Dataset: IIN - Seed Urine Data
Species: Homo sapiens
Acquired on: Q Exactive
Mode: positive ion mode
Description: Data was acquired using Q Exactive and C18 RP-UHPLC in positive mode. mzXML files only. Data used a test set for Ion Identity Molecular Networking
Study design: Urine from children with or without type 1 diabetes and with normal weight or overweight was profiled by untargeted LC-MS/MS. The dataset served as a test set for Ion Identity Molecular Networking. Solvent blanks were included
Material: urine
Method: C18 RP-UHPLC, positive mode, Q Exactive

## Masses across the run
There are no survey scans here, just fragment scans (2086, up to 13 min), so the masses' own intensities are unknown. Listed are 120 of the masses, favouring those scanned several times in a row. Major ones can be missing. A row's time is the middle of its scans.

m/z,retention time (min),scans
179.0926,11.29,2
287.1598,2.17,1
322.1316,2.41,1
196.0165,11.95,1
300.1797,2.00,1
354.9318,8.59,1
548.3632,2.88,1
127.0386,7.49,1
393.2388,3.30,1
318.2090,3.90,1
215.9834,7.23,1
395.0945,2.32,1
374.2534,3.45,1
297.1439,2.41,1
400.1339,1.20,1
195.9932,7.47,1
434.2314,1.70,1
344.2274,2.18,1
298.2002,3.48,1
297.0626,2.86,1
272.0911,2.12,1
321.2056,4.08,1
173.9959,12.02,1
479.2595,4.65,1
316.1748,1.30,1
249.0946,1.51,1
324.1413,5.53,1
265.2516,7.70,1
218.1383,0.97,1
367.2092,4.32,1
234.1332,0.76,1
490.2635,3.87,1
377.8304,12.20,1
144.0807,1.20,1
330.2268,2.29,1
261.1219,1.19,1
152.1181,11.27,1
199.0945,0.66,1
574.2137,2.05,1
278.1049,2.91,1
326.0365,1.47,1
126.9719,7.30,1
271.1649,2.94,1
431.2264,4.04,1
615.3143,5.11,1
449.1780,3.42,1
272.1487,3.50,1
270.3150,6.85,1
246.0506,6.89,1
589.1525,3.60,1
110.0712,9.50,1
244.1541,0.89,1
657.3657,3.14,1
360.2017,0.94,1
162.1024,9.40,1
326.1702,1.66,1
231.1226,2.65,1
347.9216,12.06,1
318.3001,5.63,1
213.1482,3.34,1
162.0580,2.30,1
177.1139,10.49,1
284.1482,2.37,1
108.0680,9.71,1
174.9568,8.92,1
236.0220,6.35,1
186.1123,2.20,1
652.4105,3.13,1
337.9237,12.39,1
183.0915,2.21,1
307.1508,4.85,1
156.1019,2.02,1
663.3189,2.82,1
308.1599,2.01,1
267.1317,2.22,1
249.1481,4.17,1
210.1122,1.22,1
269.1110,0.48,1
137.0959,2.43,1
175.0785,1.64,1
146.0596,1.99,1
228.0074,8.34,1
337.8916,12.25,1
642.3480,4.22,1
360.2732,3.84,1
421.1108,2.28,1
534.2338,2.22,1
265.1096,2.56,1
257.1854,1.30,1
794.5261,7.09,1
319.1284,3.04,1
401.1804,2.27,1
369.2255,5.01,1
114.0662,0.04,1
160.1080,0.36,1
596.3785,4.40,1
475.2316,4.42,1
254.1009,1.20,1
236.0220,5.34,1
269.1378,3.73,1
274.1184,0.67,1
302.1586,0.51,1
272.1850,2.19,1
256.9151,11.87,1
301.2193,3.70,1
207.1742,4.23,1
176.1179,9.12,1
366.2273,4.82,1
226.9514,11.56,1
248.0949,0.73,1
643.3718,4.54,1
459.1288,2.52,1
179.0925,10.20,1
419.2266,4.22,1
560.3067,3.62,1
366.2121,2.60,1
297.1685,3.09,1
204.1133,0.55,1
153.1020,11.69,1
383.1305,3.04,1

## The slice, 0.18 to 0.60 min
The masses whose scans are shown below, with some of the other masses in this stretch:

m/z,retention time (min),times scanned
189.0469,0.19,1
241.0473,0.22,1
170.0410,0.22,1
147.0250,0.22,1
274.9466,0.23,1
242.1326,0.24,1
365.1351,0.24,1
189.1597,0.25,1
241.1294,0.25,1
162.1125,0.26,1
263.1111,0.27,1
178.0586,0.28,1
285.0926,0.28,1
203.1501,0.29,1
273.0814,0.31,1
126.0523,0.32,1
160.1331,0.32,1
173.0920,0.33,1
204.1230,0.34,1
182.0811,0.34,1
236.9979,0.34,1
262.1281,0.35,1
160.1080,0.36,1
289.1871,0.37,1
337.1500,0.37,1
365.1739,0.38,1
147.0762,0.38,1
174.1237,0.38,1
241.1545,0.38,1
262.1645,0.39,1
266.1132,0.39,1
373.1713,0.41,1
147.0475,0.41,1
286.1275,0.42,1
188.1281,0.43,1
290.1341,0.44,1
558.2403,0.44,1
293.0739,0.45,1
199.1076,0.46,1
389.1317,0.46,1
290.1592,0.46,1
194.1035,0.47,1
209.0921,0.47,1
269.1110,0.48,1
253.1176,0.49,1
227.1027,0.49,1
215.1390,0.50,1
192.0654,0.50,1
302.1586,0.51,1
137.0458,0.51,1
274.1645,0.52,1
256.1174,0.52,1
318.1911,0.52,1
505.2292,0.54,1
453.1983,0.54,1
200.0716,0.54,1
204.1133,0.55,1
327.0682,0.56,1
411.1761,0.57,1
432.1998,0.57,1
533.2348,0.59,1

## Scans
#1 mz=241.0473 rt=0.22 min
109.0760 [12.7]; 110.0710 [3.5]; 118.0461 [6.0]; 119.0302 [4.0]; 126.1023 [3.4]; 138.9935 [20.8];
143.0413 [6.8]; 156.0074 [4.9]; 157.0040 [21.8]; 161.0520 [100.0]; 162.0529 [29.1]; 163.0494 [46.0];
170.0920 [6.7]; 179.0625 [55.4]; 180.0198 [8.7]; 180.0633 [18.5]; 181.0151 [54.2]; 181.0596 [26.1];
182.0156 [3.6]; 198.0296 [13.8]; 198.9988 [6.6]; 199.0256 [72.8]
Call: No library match. No confident formula. Low-mass fragments fit 109.0760 C6H9N2+.

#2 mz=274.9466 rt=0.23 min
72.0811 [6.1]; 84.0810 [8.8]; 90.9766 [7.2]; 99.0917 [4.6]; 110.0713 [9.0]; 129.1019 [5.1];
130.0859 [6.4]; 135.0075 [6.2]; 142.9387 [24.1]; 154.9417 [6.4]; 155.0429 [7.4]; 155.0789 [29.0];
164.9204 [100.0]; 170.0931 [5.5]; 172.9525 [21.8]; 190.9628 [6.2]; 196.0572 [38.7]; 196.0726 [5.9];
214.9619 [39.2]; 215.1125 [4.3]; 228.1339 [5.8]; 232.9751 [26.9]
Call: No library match. No confident formula. Low-mass fragments fit 72.0811 C4H10N+.

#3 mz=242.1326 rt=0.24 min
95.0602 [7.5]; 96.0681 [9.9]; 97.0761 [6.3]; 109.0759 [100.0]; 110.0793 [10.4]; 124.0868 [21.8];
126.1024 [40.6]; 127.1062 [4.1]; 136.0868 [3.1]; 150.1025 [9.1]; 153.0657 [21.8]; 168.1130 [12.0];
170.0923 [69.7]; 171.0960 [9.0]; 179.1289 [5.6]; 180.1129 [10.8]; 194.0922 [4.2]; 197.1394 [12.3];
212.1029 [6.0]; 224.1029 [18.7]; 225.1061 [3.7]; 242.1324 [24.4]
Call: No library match. No confident formula. Low-mass fragments fit 168.1130 C8H14N3O+, 150.1025 C8H12N3+, 126.1024 C6H12N3+, 124.0868 C6H10N3+, 109.0759 C6H9N2+.

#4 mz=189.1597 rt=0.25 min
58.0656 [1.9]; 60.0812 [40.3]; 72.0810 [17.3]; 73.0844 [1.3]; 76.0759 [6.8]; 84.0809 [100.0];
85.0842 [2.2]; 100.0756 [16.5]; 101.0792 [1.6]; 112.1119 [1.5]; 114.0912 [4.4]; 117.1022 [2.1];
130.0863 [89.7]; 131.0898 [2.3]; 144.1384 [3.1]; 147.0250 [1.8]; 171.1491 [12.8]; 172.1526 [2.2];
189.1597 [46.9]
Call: Level 2: Nepsilon,nepsilon,nepsilon-trimethyllysine | C9H20N2O2 | [M+H]+ | C(=O)([O-])C(N)CCCC[N+](C)(C)C. Compound class: Organic acids and derivatives > Carboxylic acids and derivatives.

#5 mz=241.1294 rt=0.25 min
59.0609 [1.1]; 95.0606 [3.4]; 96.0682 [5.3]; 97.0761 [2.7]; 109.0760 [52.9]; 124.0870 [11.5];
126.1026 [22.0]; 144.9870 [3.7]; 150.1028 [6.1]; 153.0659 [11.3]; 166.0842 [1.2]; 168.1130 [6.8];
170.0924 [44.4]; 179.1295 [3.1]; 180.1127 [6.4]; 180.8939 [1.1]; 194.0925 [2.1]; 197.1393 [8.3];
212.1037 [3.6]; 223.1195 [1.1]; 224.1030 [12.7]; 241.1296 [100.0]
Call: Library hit: Anserine; C10H16N4O3; [M+H]+; Cn1cncc1CC(NC(=O)CCN)C(=O)O. Compound class: Peptidomimetics.

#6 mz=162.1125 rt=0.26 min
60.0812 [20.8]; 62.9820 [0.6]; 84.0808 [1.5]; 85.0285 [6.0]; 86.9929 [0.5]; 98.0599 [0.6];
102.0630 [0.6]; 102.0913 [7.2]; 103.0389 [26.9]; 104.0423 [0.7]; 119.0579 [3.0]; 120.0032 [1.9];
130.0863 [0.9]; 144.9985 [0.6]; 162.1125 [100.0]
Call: The ion is C7H16NO3+.

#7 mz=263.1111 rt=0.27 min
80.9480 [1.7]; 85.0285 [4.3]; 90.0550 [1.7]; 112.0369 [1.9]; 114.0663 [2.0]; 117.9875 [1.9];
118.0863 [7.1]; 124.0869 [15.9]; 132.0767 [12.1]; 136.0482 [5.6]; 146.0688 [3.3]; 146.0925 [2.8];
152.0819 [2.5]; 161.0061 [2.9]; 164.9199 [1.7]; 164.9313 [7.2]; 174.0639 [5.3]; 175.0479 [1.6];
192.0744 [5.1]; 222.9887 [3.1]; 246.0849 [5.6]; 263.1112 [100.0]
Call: Elutes with scan 5, and together they fit one molecule, C10H16N4O3, as [M+H]+ there and [M+Na]+ here. The ion is then C10H16N4NaO3+.
Ranked candidates for C10H16N4O3 [M+Na]+:
Anserine, Cn1cncc1CC(NC(=O)CCN)C(=O)O, p=0.05
CC(NC(=O)C(N)Cc1cncn1C)C(=O)O, p=0.04
Balenine, Cn1cnc(CC(NC(=O)CCN)C(=O)O)c1, p=0.03
other, p=0.88

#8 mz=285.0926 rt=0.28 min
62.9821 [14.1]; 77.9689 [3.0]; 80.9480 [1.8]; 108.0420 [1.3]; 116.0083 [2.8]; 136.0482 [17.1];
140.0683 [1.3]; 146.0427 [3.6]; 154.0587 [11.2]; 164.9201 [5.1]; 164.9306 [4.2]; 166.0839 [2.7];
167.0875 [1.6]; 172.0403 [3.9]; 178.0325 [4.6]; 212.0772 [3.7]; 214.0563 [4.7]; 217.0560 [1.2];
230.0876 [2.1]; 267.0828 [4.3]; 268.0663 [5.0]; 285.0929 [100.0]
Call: Appears at about the same time as scan 5, and the two masses fit one molecule, C10H16N4O3, as [M+H]+ there and [M+2Na-H]+ here. From this scan alone: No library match. No confident formula. Losses from the precursor: NH3 to 268.0663, H2O to 267.0828.

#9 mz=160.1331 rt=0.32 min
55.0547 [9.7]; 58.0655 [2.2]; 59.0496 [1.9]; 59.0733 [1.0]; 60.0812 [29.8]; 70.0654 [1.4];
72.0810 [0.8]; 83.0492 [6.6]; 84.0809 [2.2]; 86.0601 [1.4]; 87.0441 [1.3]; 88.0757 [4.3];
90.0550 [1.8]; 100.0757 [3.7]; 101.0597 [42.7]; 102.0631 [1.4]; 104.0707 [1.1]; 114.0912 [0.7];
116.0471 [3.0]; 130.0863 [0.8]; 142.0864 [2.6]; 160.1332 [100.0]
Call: The ion is C8H18NO2+.

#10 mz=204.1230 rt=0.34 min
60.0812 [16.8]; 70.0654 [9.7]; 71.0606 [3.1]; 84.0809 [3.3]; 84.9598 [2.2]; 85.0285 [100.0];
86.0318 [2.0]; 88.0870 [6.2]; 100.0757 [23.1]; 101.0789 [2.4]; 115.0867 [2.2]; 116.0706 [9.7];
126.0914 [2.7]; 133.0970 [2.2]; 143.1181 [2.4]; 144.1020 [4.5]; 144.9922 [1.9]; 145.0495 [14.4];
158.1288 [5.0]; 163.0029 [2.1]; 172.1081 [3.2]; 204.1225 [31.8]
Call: The ion is C9H18NO4+.

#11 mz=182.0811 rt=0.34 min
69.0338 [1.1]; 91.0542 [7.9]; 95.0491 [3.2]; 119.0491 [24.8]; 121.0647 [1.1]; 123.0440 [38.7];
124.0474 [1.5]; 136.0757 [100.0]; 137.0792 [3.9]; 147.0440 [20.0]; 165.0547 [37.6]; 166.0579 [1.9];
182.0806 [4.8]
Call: C9H11NO3, seen as [M+H]+. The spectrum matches Tyrosine, NC(Cc1ccc(O)cc1)C(=O)O (MSI level 2). (Carboxylic acids and derivatives)

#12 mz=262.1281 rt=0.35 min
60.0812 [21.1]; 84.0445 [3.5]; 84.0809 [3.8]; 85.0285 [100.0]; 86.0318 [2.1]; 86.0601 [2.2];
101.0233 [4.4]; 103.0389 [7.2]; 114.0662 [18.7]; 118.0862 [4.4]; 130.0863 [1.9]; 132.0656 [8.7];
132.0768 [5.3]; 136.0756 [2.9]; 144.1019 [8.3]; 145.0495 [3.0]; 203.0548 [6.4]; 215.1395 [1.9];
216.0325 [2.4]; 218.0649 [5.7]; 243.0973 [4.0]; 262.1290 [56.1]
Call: CAR 4:1;O2, C11H19NO6, [M+H]+; acylcarnitine by its class-specific fragments.

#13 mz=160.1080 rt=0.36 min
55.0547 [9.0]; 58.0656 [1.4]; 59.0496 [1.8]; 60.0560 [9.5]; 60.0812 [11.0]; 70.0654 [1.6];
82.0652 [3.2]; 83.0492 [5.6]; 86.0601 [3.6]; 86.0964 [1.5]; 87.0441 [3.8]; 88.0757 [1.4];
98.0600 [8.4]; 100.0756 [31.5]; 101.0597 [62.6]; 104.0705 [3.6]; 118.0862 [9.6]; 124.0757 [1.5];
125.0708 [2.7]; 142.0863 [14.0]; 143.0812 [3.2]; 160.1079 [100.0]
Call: C6H14N3O2+; most likely C6H13N3O2 as [M+H]+. No structure assigned.
Ranked candidates for C6H13N3O2 [M+H]+:
delta-guanidinovaleric acid, N=C(N)NCCCCC(=O)O, p=0.14
other, p=0.86

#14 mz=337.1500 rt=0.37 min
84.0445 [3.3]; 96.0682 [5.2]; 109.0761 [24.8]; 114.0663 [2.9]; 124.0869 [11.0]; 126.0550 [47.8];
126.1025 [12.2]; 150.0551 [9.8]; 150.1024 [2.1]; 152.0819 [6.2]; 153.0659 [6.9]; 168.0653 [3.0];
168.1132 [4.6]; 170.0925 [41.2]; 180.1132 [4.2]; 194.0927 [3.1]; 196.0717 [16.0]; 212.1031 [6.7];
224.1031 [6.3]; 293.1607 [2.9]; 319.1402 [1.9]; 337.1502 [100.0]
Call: C15H21N4O5+; most likely C15H20N4O5 as [M+H]+. No structure assigned. Likely class: Carboxylic acids and derivatives.

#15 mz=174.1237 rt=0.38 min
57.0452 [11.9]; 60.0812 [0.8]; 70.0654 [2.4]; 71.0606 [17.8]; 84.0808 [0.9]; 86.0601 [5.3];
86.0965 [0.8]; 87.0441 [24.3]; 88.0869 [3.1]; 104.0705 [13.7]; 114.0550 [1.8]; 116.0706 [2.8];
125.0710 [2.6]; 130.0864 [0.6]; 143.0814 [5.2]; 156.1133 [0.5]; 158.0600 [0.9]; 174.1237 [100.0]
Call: C7H16N3O2+; most likely C7H15N3O2 as [M+H]+. No structure assigned. Likely class: Carboxylic acids and derivatives.
Ranked candidates for C7H15N3O2 [M+H]+:
CN=C(NC)NCCCC(=O)O (in silico), p=0.21
other, p=0.79

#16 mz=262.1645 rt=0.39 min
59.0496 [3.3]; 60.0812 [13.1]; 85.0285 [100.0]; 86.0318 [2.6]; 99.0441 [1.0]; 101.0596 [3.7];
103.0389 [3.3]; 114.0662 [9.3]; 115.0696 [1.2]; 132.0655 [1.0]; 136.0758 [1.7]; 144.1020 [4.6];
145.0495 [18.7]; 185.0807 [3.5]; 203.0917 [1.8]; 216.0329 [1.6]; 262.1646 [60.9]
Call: CAR 5:0;O, C12H23NO5, [M+H]+; acylcarnitine by its class-specific fragments.

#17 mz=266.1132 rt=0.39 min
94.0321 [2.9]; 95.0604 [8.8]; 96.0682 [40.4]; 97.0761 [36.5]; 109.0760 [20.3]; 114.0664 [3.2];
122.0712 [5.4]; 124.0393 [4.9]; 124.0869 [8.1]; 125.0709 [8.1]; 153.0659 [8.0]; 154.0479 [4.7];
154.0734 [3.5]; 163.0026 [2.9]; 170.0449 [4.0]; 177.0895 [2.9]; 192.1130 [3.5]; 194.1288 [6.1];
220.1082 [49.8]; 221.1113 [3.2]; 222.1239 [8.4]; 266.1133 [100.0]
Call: C12H16N3O4+; most likely C12H15N3O4 as [M+H]+. No structure assigned. Likely class: Carboxylic acids and derivatives.

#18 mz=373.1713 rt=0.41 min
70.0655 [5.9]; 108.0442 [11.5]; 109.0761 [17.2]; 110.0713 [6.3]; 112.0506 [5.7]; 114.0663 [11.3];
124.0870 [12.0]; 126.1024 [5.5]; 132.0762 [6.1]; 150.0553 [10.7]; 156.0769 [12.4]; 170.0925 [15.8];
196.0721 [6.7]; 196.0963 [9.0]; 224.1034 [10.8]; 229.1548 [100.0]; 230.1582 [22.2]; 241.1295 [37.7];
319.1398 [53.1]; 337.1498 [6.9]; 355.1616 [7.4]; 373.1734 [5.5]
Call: Ion formula probably C15H25N4O7+.
Ranked candidates for C15H24N4O7 [M+H]+:
NC(CCCCNc1ccn(C2OC(CO)C(O)C2O)c(=O)n1)C(=O)O, p=0.14
other, p=0.86

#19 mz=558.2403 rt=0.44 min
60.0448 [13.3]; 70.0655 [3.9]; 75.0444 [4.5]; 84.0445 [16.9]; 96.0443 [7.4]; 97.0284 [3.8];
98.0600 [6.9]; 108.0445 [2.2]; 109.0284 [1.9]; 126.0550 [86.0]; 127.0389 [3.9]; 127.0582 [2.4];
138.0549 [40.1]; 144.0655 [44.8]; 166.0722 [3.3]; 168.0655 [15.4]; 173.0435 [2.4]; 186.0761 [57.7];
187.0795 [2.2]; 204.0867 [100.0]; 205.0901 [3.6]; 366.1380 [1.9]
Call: The ion is C22H40NO15+. Likely class: Organooxygen compounds.

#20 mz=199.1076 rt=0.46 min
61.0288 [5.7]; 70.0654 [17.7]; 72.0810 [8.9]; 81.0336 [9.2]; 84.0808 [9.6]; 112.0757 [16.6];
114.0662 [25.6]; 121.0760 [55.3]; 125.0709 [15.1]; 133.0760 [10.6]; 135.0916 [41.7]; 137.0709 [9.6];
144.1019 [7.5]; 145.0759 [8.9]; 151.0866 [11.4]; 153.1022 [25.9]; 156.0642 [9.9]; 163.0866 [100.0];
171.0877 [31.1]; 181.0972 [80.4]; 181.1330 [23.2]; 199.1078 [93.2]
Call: C9H15N2O3+; most likely C9H14N2O3 as [M+H]+. No structure assigned. Likely class: Diazines.
Ranked candidates for C9H14N2O3 [M+H]+:
2-Methyl-3-(2',3',4'-trihydroxybutyl)pyrazine, Cc1nccnc1CC(O)C(O)CO, p=0.26
4-(6-methylpyrazin-2-yl)butane-1,2,3-triol, Cc1cncc(CC(O)C(O)CO)n1, p=0.22
other, p=0.52

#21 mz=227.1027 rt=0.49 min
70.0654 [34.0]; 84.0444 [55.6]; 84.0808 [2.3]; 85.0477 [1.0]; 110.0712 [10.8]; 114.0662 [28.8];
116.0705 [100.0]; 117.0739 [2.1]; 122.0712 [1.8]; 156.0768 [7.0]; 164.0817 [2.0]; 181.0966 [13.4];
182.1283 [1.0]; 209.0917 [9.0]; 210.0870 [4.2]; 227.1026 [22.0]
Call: Level 2: PyroGlu-Pro | C10H14N2O4 | [M+H]+ | C1CC(=O)NC1C(=O)N1CCCC1C(=O)O. Class: Organic acids and derivatives > Carboxylic acids and derivatives.

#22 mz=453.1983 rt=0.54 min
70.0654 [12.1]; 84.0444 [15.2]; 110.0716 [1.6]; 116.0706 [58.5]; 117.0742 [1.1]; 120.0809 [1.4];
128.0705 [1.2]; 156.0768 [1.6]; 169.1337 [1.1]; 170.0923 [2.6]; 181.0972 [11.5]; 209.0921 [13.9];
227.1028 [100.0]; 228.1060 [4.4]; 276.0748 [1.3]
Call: Comes out with scan 21, and the two masses fit one molecule, C10H14N2O4, as [M+H]+ there and [2M+H]+ here. That would make the ion C20H29N4O8+.

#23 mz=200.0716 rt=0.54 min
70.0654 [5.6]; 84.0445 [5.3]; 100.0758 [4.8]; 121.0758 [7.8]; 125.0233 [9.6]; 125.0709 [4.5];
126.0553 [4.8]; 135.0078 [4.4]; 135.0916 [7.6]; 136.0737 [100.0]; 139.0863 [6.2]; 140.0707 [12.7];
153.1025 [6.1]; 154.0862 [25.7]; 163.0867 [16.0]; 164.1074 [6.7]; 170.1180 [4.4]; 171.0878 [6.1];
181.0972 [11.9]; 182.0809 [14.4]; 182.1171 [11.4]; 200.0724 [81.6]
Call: C7H15NNaO2S+; most likely C7H15NO2S as [M+Na]+. No structure assigned. This ion alone may not settle the call.

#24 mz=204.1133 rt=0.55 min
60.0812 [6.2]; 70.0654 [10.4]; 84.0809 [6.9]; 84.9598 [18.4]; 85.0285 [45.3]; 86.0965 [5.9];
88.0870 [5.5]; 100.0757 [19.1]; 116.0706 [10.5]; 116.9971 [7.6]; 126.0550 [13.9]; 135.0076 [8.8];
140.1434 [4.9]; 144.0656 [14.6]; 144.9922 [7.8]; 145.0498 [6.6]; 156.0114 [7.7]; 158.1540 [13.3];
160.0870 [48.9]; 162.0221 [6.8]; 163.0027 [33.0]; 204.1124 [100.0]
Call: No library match. No confident formula. Low-mass fragments fit 160.0870 C9H10N3+, 100.0757 C5H10NO+, 84.0809 C5H10N+, 70.0654 C4H8N+, 60.0812 C3H10N+. Possible markers: 70.0654 (proline immonium).

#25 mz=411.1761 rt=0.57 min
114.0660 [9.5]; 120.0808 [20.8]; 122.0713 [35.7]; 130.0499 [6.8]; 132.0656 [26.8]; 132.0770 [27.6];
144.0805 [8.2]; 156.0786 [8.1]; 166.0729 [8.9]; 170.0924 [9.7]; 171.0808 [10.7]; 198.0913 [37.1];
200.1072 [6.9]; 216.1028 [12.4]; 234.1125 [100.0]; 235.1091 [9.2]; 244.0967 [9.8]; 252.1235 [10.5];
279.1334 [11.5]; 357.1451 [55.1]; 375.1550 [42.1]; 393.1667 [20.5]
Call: C19H27N2O8+; most likely C19H26N2O8 as [M+H]+. No structure assigned. Likely class: Carboxylic acids and derivatives.

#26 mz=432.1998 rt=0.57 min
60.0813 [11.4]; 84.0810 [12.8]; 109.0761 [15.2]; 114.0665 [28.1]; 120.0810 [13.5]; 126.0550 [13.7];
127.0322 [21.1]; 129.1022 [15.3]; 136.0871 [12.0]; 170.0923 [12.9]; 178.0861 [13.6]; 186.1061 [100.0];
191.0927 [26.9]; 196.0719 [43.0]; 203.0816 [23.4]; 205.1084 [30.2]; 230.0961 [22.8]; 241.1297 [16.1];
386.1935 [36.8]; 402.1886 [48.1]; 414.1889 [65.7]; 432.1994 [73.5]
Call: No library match. No confident formula. Losses from the precursor: H2O to 414.1889, CH2O to 402.1886, CH2O2 to 386.1935. Low-mass fragments fit 170.0923 C7H12N3O2+, 129.1022 C6H13N2O+, 126.0550 C6H8NO2+, 120.0810 C8H10N+, 109.0761 C6H9N2+.

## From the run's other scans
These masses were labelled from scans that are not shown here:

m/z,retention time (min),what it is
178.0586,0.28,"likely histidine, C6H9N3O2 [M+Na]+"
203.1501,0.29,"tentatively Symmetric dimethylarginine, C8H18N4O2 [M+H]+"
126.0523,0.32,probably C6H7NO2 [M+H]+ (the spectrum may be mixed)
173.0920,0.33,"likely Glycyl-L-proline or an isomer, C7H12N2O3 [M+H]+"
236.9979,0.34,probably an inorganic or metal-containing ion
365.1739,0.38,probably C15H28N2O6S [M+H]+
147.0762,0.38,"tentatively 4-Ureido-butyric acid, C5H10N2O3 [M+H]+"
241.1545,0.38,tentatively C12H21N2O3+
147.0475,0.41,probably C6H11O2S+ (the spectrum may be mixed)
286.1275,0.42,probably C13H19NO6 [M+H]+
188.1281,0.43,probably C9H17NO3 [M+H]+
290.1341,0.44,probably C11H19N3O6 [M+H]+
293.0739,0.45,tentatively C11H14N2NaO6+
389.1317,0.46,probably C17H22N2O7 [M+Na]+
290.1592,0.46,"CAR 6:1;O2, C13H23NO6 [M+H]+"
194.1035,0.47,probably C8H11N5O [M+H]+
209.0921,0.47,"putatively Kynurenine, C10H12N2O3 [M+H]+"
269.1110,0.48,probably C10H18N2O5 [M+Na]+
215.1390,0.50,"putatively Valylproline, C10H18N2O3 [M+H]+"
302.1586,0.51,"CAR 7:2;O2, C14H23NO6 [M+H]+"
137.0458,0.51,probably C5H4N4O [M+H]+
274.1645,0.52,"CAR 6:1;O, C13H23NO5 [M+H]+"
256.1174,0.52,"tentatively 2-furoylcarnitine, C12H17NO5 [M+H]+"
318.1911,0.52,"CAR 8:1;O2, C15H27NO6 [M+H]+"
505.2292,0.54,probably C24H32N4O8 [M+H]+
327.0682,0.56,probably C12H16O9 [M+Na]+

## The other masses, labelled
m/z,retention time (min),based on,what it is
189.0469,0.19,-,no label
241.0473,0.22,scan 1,no label
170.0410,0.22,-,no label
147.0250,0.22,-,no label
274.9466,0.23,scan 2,no label
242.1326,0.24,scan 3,no label
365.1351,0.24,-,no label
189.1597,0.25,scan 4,"putatively Nepsilon,nepsilon,nepsilon-trimethyllysine, C9H20N2O2 [M+H]+"
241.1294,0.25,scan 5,"putatively Anserine, C10H16N4O3 [M+H]+"
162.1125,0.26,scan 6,C7H16NO3+
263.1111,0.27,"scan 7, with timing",probably [M+Na]+ of the molecule that gives 241.1294 (putatively Anserine)
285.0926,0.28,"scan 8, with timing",probably [M+2Na-H]+ of the molecule that gives 241.1294 (putatively Anserine)
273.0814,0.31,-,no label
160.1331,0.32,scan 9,C8H18NO2+
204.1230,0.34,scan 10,C9H18NO4+
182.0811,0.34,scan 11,"putatively Tyrosine, C9H11NO3 [M+H]+"
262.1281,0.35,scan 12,"CAR 4:1;O2, C11H19NO6 [M+H]+"
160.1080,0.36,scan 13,probably C6H13N3O2 [M+H]+
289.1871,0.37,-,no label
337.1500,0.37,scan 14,probably C15H20N4O5 [M+H]+
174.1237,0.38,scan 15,probably C7H15N3O2 [M+H]+
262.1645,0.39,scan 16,"CAR 5:0;O, C12H23NO5 [M+H]+"
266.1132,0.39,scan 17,probably C12H15N3O4 [M+H]+
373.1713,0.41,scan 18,tentatively C15H25N4O7+
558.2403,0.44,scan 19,C22H40NO15+
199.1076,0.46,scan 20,probably C9H14N2O3 [M+H]+
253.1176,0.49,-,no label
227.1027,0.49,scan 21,"putatively PyroGlu-Pro, C10H14N2O4 [M+H]+"
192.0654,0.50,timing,probably [M+H-NH3]+ of the molecule that gives 209.0921 (putatively Kynurenine)
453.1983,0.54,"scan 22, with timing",probably [2M+H]+ of the molecule that gives 227.1027 (putatively PyroGlu-Pro)
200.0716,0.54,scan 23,probably C7H15NO2S [M+Na]+
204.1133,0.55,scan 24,no label
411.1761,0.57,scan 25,probably C19H26N2O8 [M+H]+
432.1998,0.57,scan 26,no label
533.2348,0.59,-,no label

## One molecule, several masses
- At 0.25 min, 3 masses probably come from one molecule, putatively Anserine (C10H16N4O3): 241.1294 [M+H]+, 263.1111 [M+Na]+ and 285.0926 [M+2Na-H]+.
- At 0.47 min, 2 masses probably come from one molecule, putatively Kynurenine (C10H12N2O3): 209.0921 [M+H]+ and 192.0654 [M+H-NH3]+.
- At 0.49 min, 2 masses probably come from one molecule, putatively PyroGlu-Pro (C10H14N2O4): 227.1027 [M+H]+ and 453.1983 [2M+H]+.